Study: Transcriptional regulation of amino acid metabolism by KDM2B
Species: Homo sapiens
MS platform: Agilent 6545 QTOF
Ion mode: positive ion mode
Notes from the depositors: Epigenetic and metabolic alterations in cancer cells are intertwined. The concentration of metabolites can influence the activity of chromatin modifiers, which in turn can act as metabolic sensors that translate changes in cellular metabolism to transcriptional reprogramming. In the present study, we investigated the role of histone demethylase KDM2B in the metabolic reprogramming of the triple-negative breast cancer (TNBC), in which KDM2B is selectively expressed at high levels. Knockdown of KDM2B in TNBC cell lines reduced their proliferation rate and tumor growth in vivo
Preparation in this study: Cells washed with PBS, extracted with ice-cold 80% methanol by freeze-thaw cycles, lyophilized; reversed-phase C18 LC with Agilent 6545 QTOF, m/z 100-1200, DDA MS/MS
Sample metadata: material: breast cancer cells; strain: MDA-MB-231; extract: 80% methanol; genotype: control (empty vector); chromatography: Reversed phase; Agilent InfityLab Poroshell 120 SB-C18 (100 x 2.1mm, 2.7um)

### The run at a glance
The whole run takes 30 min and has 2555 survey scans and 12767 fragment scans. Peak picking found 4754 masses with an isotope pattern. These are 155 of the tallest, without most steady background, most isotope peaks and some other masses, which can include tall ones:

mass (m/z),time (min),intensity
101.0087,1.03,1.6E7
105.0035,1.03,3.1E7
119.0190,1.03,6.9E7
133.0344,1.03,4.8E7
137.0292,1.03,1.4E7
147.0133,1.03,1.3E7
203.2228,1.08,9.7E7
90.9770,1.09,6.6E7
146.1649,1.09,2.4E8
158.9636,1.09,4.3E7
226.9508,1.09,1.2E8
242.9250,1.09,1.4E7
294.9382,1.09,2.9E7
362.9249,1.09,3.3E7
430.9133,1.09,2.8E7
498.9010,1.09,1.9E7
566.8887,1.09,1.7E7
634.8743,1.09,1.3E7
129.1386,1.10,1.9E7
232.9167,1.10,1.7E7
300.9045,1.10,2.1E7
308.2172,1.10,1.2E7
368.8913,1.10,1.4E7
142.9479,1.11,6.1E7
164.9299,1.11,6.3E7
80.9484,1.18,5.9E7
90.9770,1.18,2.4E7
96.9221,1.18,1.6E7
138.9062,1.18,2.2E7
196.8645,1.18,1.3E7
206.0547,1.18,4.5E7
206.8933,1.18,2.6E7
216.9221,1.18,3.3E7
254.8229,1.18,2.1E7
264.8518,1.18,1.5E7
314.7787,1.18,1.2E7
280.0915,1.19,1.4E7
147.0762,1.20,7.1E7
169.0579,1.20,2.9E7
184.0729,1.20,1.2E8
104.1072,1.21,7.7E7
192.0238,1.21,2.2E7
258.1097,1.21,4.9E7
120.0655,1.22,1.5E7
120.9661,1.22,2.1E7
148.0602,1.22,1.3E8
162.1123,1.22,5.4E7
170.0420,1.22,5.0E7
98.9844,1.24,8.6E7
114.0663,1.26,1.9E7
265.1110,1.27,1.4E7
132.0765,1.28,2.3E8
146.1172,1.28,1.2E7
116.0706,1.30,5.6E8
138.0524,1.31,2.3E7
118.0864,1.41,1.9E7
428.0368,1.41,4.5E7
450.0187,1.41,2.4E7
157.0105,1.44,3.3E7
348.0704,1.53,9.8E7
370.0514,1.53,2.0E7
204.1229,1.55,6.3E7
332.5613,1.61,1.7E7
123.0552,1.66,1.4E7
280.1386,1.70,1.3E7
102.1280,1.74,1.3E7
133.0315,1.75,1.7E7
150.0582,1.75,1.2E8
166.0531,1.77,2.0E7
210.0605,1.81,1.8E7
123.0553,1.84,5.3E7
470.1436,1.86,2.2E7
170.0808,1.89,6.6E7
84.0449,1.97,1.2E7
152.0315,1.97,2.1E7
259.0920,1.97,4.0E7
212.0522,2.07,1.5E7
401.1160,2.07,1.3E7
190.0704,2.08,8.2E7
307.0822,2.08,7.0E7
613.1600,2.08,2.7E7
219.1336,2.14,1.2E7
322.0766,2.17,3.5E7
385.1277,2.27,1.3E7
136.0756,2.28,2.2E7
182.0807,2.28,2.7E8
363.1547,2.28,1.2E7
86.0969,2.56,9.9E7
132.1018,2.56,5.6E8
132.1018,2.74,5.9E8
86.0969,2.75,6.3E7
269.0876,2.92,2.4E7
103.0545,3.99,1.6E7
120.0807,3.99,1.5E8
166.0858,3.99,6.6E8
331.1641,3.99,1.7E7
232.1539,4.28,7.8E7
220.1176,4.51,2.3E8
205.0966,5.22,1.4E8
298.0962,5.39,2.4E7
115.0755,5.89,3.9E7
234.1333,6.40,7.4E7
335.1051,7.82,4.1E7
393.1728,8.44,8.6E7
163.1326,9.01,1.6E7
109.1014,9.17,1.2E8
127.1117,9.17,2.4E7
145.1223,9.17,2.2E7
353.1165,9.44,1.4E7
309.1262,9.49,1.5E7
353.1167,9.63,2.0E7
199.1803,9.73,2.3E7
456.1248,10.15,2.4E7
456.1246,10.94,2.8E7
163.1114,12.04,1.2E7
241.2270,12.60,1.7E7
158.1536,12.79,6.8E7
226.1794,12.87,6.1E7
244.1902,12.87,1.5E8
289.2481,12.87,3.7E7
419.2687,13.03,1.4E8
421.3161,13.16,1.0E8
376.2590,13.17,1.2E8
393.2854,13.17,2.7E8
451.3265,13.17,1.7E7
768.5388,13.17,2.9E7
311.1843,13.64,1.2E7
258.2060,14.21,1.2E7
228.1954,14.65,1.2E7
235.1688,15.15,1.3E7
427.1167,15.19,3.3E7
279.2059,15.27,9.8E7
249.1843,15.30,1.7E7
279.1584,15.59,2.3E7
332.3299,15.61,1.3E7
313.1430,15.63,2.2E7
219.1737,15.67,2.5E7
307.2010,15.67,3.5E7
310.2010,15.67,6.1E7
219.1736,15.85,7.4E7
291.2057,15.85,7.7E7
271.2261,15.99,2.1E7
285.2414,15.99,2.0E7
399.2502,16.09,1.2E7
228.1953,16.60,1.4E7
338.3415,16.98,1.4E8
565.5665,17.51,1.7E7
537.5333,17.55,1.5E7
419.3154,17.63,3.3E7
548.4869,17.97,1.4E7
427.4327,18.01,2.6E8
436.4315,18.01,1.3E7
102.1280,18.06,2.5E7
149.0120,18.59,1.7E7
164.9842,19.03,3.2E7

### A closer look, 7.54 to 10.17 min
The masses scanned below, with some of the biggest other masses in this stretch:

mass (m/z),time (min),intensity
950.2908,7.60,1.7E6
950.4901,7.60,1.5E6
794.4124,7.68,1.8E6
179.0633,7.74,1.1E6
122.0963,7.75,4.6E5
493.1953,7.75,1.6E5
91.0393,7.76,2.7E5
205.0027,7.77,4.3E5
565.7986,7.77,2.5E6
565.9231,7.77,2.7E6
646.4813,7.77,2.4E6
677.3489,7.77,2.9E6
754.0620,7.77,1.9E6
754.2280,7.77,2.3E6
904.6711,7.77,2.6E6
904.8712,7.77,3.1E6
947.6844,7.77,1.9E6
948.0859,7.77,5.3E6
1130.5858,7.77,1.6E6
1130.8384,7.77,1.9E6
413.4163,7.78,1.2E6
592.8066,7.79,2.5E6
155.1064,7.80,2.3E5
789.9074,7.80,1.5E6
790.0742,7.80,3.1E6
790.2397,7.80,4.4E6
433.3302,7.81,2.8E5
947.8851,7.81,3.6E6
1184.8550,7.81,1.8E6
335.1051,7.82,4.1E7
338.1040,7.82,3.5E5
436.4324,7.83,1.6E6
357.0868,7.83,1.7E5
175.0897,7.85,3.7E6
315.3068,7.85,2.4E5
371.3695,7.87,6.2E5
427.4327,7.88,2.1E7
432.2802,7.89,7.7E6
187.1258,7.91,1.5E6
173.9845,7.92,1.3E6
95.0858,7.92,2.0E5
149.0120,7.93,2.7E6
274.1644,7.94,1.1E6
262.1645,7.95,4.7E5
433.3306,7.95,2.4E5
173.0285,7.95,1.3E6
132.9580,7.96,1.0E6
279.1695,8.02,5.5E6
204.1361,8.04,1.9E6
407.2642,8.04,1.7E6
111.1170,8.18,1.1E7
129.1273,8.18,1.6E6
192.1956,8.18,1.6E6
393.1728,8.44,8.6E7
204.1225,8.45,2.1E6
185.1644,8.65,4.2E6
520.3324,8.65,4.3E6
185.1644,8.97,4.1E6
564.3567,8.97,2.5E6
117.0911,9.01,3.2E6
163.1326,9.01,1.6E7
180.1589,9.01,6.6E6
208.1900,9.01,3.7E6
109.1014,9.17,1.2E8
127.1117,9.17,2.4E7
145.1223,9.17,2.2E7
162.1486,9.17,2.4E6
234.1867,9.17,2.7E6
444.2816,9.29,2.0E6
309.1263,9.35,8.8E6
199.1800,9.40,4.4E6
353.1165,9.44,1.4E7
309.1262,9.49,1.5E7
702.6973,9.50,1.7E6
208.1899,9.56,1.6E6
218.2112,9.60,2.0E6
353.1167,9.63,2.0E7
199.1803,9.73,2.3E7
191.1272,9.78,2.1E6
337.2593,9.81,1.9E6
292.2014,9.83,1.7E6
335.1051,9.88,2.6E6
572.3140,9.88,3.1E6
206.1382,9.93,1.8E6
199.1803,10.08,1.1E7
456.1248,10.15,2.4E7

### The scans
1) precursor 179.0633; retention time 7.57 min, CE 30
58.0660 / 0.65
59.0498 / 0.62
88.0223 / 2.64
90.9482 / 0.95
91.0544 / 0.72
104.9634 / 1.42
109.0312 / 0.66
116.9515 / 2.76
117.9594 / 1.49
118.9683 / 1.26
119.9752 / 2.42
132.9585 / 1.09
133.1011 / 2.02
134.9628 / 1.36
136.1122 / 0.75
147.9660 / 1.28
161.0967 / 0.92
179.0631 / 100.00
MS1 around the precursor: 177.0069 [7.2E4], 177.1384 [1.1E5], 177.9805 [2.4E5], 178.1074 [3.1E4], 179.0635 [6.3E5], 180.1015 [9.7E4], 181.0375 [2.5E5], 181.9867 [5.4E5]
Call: Reads as inorganic or metal-containing ion. This scan alone may not settle the call.

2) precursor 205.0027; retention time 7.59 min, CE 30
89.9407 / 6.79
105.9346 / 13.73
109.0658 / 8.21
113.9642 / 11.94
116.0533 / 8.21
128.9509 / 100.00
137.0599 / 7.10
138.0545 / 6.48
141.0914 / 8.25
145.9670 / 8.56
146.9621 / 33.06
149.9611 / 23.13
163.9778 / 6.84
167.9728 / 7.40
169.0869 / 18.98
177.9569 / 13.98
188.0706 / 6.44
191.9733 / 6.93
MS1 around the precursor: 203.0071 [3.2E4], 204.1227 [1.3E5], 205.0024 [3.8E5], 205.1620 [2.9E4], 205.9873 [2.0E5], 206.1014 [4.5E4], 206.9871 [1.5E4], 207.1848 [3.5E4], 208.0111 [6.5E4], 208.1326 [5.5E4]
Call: Reads as inorganic or metal-containing ion.

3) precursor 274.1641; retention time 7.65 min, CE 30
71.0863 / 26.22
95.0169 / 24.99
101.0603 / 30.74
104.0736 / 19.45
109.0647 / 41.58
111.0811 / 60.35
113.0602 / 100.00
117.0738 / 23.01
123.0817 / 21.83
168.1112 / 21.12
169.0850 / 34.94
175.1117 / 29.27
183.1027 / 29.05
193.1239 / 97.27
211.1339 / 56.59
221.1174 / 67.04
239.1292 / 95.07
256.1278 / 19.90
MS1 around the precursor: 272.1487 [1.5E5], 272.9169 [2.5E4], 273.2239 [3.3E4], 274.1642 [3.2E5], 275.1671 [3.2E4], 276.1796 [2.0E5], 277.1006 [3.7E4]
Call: C13H24NO5+; most likely C13H20O5 as [M+NH4]+. No structure assigned.
Ranked candidates for C13H20O5 [M+NH4]+: CC1CC(C)(C2OC(=O)C(C)C(O)C2C)OC1=O: 0.37; CC(=O)C1(C)CC2(O)CC(C)(C(C)=O)OC2(C)O1: 0.08; none of these: 0.55
Peaks: 71.0863 C5H11+; 101.0603 C5H9O2+ (loss of C8H15NO3); 109.0647 C7H9O+ (loss of C6H15NO4); 111.0811 C7H11O+ (loss of C6H13NO4); 113.0602 C6H9O2+ (loss of C7H15NO3); 123.0817 C8H11O+ (loss of C5H13NO4); 175.1117 C12H15O+; 183.1027 C10H15O3+ (loss of C3H9NO2); 193.1239 C12H17O2+; 211.1339 C12H19O3+ (loss of CH5NO2); 221.1174 C13H17O3+ (loss of 2 H2O + NH3); 239.1292 C13H19O4+ (loss of H2O + NH3)

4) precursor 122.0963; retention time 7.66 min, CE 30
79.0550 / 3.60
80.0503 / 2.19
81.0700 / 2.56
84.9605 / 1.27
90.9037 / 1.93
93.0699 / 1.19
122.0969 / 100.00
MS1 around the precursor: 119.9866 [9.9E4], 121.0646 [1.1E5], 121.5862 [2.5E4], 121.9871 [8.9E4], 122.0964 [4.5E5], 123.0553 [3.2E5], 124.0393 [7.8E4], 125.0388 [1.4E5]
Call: The ion is C8H12N+.
Peaks: 79.0550 C6H7+ (loss of C2H5N); 80.0503 C5H6N+ (loss of C3H6); 81.0700 C6H9+ (loss of C2H3N); 93.0699 C7H9+ (loss of CH3N); 122.0969 C8H12N+ precursor

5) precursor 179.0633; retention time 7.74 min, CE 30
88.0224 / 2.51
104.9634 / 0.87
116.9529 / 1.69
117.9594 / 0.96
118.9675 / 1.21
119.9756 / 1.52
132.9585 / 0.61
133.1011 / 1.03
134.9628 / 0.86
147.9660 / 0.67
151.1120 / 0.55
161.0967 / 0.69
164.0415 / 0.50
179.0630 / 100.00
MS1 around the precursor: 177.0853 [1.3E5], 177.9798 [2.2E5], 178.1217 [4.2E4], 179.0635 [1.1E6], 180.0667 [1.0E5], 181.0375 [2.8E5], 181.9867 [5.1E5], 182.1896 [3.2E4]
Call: Reads as inorganic or metal-containing ion. This scan alone may not settle the call.

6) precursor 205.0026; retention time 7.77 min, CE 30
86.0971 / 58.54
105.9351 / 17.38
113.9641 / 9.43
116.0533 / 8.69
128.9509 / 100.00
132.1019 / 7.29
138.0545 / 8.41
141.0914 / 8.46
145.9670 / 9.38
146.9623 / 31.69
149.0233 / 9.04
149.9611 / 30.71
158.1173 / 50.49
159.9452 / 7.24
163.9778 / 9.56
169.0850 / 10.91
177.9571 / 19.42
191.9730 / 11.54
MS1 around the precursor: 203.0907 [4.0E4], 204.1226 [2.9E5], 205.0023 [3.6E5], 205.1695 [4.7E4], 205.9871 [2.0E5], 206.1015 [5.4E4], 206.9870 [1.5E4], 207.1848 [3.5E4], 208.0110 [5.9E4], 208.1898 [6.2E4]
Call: Probably not a sample metabolite as such: iron adduct ion, FeC5H11NO4+.

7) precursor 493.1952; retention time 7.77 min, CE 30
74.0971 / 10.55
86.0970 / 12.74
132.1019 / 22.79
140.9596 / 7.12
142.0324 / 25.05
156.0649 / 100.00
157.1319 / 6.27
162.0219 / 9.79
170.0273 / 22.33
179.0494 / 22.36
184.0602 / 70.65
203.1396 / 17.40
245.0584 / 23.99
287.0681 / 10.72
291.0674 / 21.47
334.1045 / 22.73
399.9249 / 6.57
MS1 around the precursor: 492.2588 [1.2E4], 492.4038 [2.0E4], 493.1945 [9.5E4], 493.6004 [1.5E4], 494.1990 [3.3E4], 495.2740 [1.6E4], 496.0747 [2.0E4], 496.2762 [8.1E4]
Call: Best ion formula, uncertain: C19H33N4O9S+.
Peaks: 74.0971 C4H12N+; 86.0970 C5H12N+; 132.1019 C6H14NO2+; 142.0324 C6H8NOS+; 156.0649 C5H8N4O2+•; 170.0273 C7H8NO2S+; 184.0602 C8H10NO4+; 203.1396 C9H19N2O3+

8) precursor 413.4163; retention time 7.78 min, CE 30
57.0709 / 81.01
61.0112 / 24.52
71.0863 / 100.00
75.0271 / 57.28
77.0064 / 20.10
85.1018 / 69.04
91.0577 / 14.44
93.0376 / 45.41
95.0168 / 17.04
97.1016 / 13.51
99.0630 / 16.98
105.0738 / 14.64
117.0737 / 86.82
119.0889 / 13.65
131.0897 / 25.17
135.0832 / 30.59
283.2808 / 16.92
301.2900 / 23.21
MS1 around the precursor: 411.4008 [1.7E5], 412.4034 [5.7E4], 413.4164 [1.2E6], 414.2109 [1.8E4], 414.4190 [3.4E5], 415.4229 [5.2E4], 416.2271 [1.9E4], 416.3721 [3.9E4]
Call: By mass alone: 97.1016 C7H13+, 85.1018 C6H13+, 71.0863 C5H11+.

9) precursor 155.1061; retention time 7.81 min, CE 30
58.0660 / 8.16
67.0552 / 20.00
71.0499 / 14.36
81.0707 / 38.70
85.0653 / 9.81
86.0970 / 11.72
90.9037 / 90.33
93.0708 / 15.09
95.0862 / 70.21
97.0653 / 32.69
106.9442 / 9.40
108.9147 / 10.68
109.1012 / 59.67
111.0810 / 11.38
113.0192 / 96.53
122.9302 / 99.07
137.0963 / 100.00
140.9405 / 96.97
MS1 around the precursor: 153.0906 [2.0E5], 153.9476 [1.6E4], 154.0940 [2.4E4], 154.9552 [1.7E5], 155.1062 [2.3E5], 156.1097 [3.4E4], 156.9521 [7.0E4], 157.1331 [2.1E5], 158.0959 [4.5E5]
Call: Neutral losses: H2O to 137.0963, CH2O2 to 109.1012, C2H4O2 to 95.0862. By mass alone: 137.0963 C9H13O+, 111.0810 C7H11O+, 109.1012 C8H13+, 97.0653 C6H9O+, 95.0862 C7H11+, 86.0970 C5H12N+, 85.0653 C5H9O+, 81.0707 C6H9+, 71.0499 C4H7O+.

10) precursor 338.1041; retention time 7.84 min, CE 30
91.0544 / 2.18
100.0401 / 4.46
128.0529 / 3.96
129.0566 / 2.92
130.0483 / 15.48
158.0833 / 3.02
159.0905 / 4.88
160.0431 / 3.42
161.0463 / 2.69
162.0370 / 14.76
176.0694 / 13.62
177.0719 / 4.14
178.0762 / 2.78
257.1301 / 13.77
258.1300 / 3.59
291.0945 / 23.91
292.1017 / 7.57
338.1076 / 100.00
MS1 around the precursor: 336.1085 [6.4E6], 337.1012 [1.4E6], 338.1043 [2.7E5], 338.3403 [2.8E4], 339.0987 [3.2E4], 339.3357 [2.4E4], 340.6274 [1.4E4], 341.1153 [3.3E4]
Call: Neutral losses: CH2O2 to 292.1017. By mass alone: 100.0401 C4H6NO2+, 91.0544 C7H7+.

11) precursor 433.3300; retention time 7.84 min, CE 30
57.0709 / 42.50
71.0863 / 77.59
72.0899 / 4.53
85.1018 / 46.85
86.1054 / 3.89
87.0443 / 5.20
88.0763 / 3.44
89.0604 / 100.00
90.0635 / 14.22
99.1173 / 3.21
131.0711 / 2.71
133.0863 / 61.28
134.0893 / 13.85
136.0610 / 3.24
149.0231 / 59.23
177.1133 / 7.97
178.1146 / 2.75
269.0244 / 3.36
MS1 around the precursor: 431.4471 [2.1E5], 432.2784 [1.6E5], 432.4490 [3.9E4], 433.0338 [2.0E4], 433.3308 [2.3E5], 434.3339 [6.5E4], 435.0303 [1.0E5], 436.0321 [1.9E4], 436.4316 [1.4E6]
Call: C27H45O4+; most likely C27H44O4 as [M+H]+. No structure assigned. This scan alone may not settle the call.
Peaks: 57.0709 C4H9+; 71.0863 C5H11+; 85.1018 C6H13+; 87.0443 C4H7O2+; 149.0231 C8H5O3+

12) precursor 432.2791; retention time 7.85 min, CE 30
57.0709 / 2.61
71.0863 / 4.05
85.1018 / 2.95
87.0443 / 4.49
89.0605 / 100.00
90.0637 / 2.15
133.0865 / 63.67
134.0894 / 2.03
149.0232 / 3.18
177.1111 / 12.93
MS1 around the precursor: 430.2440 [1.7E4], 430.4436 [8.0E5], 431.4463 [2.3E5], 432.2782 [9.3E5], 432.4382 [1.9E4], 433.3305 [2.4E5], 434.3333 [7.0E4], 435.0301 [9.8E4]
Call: [M+NH4]+ of C18H38O10, probably Nonaethylene glycol, OCCOCCOCCOCCOCCOCCOCCOCCOCCO.
Ranked candidates for C18H38O10 [M+NH4]+: Nonaethylene glycol, OCCOCCOCCOCCOCCOCCOCCOCCOCCO: 0.87; none of these: 0.13
Peaks: 71.0863 C5H11+; 87.0443 C4H7O2+; 89.0605 C4H9O2+ (*CCOCCO); 133.0865 C6H13O3+ (*CCOCCOCCO)

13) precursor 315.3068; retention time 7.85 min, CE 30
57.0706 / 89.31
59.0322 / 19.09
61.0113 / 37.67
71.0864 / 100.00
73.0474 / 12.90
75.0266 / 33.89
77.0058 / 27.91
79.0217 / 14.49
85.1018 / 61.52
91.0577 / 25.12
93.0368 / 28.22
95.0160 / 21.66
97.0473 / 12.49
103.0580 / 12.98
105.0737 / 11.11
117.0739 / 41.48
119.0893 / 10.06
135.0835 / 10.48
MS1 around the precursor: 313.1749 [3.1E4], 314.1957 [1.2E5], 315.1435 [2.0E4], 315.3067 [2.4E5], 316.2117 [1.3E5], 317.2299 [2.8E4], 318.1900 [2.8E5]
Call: By mass alone: 85.1018 C6H13+, 57.0706 C4H9+.

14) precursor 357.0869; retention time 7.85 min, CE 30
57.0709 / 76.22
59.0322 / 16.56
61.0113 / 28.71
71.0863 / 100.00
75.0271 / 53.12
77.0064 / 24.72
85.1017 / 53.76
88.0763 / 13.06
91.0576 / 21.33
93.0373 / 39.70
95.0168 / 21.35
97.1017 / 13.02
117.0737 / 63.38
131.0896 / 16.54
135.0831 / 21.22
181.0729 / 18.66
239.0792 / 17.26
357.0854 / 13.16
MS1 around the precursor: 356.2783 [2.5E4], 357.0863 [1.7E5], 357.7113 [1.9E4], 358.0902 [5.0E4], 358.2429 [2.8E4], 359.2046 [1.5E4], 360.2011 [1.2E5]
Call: [M+Na]+ of C16H18N2O4S; a weak lead is Penicillin G, CC1(C)SC2C(NC(=O)Cc3ccccc3)C(=O)N2C1C(=O)O or something close to it. This scan alone may not settle the call.
Peaks: 57.0709 C4H9+; 61.0113 C2H5S+; 71.0863 C5H11+; 75.0271 C3H7S+; 77.0064 C2H5OS+; 85.1017 C6H13+; 88.0763 C4H10NO+; 91.0576 C4H11S+; 93.0373 C3H9OS+; 95.0168 C2H7O2S+; 97.1017 C7H13+; 117.0737 C6H13S+; 239.0792 C12H12N2NaO2+ (loss of C4H6O2S); 357.0854 C16H18N2NaO4S+ precursor

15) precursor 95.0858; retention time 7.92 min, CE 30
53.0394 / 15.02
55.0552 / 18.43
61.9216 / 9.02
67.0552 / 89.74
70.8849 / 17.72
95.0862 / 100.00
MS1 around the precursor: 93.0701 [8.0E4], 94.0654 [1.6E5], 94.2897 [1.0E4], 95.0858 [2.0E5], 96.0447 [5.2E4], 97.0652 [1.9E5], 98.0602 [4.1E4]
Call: Neutral losses: C2H4 to 67.0552, C3H6 to 53.0394.

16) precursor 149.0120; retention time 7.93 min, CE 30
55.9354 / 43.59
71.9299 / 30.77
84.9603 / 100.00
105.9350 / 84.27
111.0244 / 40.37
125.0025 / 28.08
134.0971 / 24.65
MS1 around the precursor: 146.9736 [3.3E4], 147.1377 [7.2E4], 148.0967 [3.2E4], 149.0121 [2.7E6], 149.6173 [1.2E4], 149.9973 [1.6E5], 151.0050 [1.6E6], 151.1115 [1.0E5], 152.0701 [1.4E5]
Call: Reads as inorganic or metal-containing ion.

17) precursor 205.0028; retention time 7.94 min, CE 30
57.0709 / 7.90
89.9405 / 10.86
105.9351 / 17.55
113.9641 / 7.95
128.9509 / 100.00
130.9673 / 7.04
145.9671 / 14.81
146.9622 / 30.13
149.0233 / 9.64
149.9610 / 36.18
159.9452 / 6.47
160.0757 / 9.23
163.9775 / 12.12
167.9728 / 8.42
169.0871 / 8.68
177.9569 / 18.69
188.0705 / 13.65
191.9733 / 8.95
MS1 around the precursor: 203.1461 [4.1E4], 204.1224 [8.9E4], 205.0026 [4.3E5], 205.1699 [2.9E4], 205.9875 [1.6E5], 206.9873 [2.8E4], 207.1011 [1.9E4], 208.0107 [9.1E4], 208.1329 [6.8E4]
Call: Reads as inorganic or metal-containing ion.

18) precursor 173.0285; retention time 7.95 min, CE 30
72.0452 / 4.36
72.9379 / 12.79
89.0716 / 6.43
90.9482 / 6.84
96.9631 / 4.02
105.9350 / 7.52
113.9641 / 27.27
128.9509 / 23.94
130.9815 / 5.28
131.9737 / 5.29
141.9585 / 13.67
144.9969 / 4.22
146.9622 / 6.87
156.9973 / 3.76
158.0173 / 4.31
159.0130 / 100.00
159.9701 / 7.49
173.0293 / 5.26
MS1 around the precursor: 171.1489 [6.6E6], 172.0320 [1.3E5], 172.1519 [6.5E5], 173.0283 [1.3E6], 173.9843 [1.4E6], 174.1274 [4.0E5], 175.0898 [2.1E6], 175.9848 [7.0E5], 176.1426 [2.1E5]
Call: Reads as inorganic or metal-containing ion.

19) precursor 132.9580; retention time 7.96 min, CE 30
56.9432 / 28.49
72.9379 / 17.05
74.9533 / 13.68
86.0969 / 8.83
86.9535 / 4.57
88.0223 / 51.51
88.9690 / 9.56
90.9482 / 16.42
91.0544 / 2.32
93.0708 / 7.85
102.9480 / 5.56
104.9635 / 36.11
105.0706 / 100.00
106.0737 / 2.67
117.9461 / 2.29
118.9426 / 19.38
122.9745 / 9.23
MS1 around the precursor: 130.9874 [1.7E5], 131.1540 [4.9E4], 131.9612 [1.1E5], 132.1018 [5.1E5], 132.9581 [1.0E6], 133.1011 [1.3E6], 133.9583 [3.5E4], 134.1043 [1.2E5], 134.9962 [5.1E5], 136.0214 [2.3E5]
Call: Reads as inorganic or metal-containing ion. This scan alone may not settle the call. The spectrum may be mixed.

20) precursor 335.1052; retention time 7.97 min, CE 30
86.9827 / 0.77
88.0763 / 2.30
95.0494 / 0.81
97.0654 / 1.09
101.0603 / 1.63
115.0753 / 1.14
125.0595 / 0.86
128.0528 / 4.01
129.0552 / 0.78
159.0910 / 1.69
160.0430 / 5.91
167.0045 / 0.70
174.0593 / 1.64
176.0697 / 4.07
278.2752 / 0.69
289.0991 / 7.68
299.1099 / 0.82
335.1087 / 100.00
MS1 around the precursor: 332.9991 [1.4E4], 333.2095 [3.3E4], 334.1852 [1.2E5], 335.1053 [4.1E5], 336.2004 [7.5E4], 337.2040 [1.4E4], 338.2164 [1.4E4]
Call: Elutes with scan 14, and the two masses fit one molecule, C16H18N2O4S, as [M+Na]+ there and [M+H]+ here. So this ion is probably C16H19N2O4S+.
Peaks: 88.0763 C4H10NO+; 95.0494 C6H7O+; 97.0654 C6H9O+; 101.0603 C5H9O2+; 115.0753 C6H11O2+; 125.0595 C7H9O2+; 128.0528 C6H10NS+; 160.0430 C6H10NO2S+ (loss of C10H9NO2); 174.0593 C7H12NO2S+ (loss of C9H7NO2); 335.1087 C16H19N2O4S+ precursor

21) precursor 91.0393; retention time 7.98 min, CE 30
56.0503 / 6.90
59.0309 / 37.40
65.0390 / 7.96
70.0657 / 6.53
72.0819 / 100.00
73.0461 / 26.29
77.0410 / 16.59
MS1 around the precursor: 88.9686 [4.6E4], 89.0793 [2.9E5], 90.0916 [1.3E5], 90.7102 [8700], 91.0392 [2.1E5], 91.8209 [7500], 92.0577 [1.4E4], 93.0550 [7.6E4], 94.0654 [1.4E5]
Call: Unassigned.

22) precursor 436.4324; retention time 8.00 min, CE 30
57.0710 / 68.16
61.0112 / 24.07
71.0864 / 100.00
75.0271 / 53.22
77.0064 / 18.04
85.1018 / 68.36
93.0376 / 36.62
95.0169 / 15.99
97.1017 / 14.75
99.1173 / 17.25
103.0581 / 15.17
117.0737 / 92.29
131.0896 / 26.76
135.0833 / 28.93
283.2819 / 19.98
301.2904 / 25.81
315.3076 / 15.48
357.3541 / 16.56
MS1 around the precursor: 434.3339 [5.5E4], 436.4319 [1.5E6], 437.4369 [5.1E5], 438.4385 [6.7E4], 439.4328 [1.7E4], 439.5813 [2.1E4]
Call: By mass alone: 99.1173 C7H15+, 97.1017 C7H13+, 85.1018 C6H13+.

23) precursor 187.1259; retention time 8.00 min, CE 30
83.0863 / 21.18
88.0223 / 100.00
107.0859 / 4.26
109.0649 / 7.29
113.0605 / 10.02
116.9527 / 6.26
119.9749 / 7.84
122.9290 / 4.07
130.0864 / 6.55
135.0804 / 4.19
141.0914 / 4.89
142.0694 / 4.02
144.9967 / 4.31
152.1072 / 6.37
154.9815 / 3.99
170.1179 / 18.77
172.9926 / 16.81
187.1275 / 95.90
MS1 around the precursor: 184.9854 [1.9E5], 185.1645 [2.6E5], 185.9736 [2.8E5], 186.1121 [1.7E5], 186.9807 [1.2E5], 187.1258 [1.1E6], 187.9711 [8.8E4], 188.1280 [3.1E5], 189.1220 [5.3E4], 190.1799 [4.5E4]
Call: By mass alone: 83.0863 C6H11+.

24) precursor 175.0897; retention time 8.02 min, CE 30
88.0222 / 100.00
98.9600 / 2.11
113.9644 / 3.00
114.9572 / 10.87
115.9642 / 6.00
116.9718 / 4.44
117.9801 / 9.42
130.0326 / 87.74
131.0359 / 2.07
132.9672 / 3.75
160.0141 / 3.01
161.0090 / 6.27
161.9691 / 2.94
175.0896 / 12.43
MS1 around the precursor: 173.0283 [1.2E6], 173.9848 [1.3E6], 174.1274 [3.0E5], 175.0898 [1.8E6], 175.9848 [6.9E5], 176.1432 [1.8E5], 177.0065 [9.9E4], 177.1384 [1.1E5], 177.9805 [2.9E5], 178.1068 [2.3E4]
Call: C7H15N2OS+; most likely C7H14N2OS as [M+H]+. No structure assigned.
Ranked candidates for C7H14N2OS [M+H]+: N,N-dimethylmorpholine-4-carbothioamide, CN(C)C(=S)N1CCOCC1: 0.37; none of these: 0.63
Peaks: 88.0222 C3H6NS+ (loss of C4H9NO); 130.0326 C5H8NOS+ (loss of C2H7N); 175.0896 C7H15N2OS+ precursor

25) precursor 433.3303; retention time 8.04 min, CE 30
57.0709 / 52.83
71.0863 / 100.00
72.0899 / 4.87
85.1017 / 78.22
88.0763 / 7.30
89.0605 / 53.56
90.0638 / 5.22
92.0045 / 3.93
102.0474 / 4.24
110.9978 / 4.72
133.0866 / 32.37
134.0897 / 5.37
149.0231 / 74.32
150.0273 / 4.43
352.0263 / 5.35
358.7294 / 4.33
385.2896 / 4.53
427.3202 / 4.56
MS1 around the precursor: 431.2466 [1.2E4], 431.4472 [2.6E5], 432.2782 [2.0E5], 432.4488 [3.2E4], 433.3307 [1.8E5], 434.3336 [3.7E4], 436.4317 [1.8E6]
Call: C27H45O4+; most likely C27H44O4 as [M+H]+. No structure assigned.
Ranked candidates for C27H44O4 [M+H]+: CC(C)CCCCCCCOC(=O)c1ccccc1C(=O)OCCCCCCC(C)C: 0.14; 2-O-decyl 1-O-nonyl benzene-1,2-dicarboxylate, CCCCCCCCCCOC(=O)c1ccccc1C(=O)OCCCCCCCCC: 0.09; none of these: 0.77
Peaks: 57.0709 C4H9+; 71.0863 C5H11+; 85.1017 C6H13+; 149.0231 C8H5O3+

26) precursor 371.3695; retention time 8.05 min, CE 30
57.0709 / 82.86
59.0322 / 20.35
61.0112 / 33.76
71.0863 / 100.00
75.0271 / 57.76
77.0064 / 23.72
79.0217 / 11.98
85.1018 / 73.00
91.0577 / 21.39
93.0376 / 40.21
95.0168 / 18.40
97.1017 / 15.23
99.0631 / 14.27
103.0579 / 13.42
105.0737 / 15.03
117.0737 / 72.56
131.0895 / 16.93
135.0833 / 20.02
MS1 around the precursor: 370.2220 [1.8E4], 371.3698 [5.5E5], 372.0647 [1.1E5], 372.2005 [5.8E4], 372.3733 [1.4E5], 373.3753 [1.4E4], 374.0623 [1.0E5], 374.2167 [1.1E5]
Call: By mass alone: 97.1017 C7H13+, 85.1018 C6H13+, 71.0863 C5H11+.

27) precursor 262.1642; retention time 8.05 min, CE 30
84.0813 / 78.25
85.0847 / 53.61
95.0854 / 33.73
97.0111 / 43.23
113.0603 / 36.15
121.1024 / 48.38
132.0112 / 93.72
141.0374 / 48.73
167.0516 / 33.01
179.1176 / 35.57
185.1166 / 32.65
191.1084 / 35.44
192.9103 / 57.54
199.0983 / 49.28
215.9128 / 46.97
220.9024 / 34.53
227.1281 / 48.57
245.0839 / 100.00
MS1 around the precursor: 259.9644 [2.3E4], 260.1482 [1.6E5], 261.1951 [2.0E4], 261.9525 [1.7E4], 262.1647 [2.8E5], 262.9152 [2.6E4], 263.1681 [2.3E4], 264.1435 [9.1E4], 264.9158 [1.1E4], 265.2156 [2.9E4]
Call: Best ion formula, uncertain: C12H24NO5+. This scan alone may not settle the call.

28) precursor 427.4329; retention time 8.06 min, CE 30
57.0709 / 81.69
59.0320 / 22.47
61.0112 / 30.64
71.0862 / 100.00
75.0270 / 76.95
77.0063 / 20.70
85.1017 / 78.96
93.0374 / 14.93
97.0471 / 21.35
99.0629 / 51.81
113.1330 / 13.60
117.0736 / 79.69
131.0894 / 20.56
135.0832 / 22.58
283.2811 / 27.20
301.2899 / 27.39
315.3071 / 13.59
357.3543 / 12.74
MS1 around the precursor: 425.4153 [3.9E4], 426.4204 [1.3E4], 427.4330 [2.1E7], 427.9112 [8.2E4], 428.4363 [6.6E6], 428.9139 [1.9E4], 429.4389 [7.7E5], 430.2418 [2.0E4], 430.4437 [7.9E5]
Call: By mass alone: 113.1330 C8H17+, 85.1017 C6H13+, 71.0862 C5H11+.

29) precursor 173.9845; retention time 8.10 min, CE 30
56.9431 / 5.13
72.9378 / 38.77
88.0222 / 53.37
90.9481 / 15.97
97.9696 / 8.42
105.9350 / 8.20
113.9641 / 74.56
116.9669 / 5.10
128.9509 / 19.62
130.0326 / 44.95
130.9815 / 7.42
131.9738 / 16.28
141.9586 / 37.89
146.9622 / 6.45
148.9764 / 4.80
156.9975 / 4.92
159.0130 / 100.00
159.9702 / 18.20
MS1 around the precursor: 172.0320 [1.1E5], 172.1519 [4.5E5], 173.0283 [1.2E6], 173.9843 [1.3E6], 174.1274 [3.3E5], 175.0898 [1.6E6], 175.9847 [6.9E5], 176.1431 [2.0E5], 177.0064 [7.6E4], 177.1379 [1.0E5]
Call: Reads as inorganic or metal-containing ion.

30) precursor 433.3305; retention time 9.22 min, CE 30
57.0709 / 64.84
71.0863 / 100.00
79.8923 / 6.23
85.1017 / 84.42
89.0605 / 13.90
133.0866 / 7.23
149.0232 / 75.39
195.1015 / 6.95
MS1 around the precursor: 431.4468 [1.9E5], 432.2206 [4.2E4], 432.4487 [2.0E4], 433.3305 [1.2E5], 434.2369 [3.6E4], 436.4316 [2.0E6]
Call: C27H45O4+; most likely C27H44O4 as [M+H]+. No structure assigned.
Ranked candidates for C27H44O4 [M+H]+: CC(C)CCCCCCCOC(=O)c1ccccc1C(=O)OCCCCCCC(C)C: 0.14; 2-O-decyl 1-O-nonyl benzene-1,2-dicarboxylate, CCCCCCCCCCOC(=O)c1ccccc1C(=O)OCCCCCCCCC: 0.09; none of these: 0.77
Peaks: 57.0709 C4H9+; 71.0863 C5H11+; 85.1017 C6H13+; 149.0232 C8H5O3+; 195.1015 C11H15O3+

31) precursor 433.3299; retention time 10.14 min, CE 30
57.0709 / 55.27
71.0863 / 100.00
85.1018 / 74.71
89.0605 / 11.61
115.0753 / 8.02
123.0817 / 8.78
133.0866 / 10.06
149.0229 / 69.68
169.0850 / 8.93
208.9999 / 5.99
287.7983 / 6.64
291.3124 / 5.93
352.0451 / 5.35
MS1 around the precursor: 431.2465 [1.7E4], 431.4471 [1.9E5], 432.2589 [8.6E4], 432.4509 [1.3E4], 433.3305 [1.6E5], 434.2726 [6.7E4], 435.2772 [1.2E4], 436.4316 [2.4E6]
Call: Best ion formula, uncertain: C27H45O4+. The call may need more than this one scan.
Peaks: 57.0709 C4H9+; 71.0863 C5H11+; 85.1018 C6H13+; 115.0753 C6H11O2+; 123.0817 C8H11O+

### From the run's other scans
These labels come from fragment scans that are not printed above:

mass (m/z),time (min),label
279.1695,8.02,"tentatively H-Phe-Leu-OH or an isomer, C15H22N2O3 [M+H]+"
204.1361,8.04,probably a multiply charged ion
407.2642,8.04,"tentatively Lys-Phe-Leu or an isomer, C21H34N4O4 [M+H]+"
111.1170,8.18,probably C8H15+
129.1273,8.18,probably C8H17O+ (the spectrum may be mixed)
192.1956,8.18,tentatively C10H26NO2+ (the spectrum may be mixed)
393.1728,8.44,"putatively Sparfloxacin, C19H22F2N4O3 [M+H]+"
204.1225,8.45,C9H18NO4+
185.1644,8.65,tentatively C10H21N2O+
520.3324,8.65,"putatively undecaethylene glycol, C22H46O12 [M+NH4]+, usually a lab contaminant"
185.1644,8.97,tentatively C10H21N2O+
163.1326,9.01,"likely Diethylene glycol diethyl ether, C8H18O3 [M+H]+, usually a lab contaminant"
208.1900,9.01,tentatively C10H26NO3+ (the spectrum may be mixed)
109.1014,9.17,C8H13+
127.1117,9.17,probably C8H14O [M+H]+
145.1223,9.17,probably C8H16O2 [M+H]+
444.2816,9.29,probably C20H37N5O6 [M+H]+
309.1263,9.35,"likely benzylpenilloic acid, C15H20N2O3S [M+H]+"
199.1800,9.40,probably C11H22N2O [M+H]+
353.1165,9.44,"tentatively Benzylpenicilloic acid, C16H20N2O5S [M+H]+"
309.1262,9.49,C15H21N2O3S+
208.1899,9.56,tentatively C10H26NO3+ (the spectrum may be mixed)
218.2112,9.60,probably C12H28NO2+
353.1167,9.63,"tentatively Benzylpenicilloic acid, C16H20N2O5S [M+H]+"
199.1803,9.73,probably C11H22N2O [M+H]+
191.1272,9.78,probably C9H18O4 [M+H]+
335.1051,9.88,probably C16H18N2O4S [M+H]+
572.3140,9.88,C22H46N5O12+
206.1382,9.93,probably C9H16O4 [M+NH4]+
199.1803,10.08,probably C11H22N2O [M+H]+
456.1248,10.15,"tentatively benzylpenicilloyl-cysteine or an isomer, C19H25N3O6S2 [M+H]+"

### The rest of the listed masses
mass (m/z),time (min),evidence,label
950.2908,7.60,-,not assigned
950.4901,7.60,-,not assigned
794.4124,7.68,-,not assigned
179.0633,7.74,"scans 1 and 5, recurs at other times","probably an inorganic or metal-containing ion (perhaps background, or a peak's tail)"
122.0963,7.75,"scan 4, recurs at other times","C8H12N+ (perhaps background, or a peak's tail)"
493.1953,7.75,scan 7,tentatively C19H33N4O9S+
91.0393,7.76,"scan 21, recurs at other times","not assigned (perhaps background, or a peak's tail)"
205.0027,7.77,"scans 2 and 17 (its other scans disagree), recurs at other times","probably an inorganic or metal-containing ion (perhaps background, or a peak's tail)"
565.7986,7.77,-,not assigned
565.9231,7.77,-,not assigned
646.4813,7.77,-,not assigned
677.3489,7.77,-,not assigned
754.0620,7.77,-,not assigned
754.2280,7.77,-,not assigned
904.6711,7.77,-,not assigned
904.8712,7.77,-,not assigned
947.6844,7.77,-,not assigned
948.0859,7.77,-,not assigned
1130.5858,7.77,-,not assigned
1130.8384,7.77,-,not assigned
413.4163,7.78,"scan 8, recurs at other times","not assigned (perhaps background, or a peak's tail)"
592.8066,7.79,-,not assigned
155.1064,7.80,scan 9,not assigned
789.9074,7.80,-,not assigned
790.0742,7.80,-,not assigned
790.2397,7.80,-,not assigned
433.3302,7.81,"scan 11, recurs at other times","probably C27H44O4 [M+H]+ (perhaps background, or a peak's tail)"
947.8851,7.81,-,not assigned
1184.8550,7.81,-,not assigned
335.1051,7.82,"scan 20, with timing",probably [M+H]+ of the molecule that gives 357.0868 (tentatively Penicillin G or an isomer)
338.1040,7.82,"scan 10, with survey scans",probably an isotope peak of 335.1051
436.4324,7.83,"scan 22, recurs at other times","not assigned (perhaps background, or a peak's tail)"
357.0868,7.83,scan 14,"tentatively Penicillin G or an isomer, C16H18N2O4S [M+Na]+"
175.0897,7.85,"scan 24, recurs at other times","probably C7H14N2OS [M+H]+ (perhaps background, or a peak's tail)"
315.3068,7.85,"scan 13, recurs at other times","not assigned (perhaps background, or a peak's tail)"
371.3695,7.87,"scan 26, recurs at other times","not assigned (perhaps background, or a peak's tail)"
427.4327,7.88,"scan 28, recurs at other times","not assigned (perhaps background, or a peak's tail)"
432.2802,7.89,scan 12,"likely Nonaethylene glycol, C18H38O10 [M+NH4]+, usually a lab contaminant"
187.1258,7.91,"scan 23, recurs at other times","not assigned (perhaps background, or a peak's tail)"
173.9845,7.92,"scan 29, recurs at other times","probably an inorganic or metal-containing ion (perhaps background, or a peak's tail)"
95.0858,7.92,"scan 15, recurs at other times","not assigned (perhaps background, or a peak's tail)"
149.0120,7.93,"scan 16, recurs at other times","probably an inorganic or metal-containing ion (perhaps background, or a peak's tail)"
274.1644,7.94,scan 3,probably C13H20O5 [M+NH4]+
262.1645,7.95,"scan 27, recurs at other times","tentatively C12H24NO5+ (perhaps background, or a peak's tail)"
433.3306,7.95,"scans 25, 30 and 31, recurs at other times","probably C27H44O4 [M+H]+ (perhaps background, or a peak's tail)"
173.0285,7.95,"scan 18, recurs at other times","probably an inorganic or metal-containing ion (perhaps background, or a peak's tail)"
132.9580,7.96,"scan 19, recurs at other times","probably an inorganic or metal-containing ion (perhaps background, or a peak's tail)"
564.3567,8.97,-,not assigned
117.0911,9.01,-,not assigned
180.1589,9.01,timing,"probably [M+NH4]+ of the molecule that gives 163.1326 (likely Diethylene glycol diethyl ether), usually a lab contaminant"
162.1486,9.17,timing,probably [M+NH4]+ of the molecule that gives 145.1223 (C8H16O2)
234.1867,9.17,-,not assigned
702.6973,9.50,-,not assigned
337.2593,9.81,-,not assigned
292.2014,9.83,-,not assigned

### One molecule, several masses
- At 7.83 min, 2 masses probably come from one molecule, tentatively Penicillin G or an isomer (C16H18N2O4S): 357.0868 [M+Na]+ and 335.1051 [M+H]+.
- At 9.01 min, 2 masses probably come from one molecule, likely Diethylene glycol diethyl ether (C8H18O3), usually a lab contaminant: 163.1326 [M+H]+ and 180.1589 [M+NH4]+.
- At 9.17 min, 2 masses probably come from one molecule, C8H16O2: 145.1223 [M+H]+ and 162.1486 [M+NH4]+.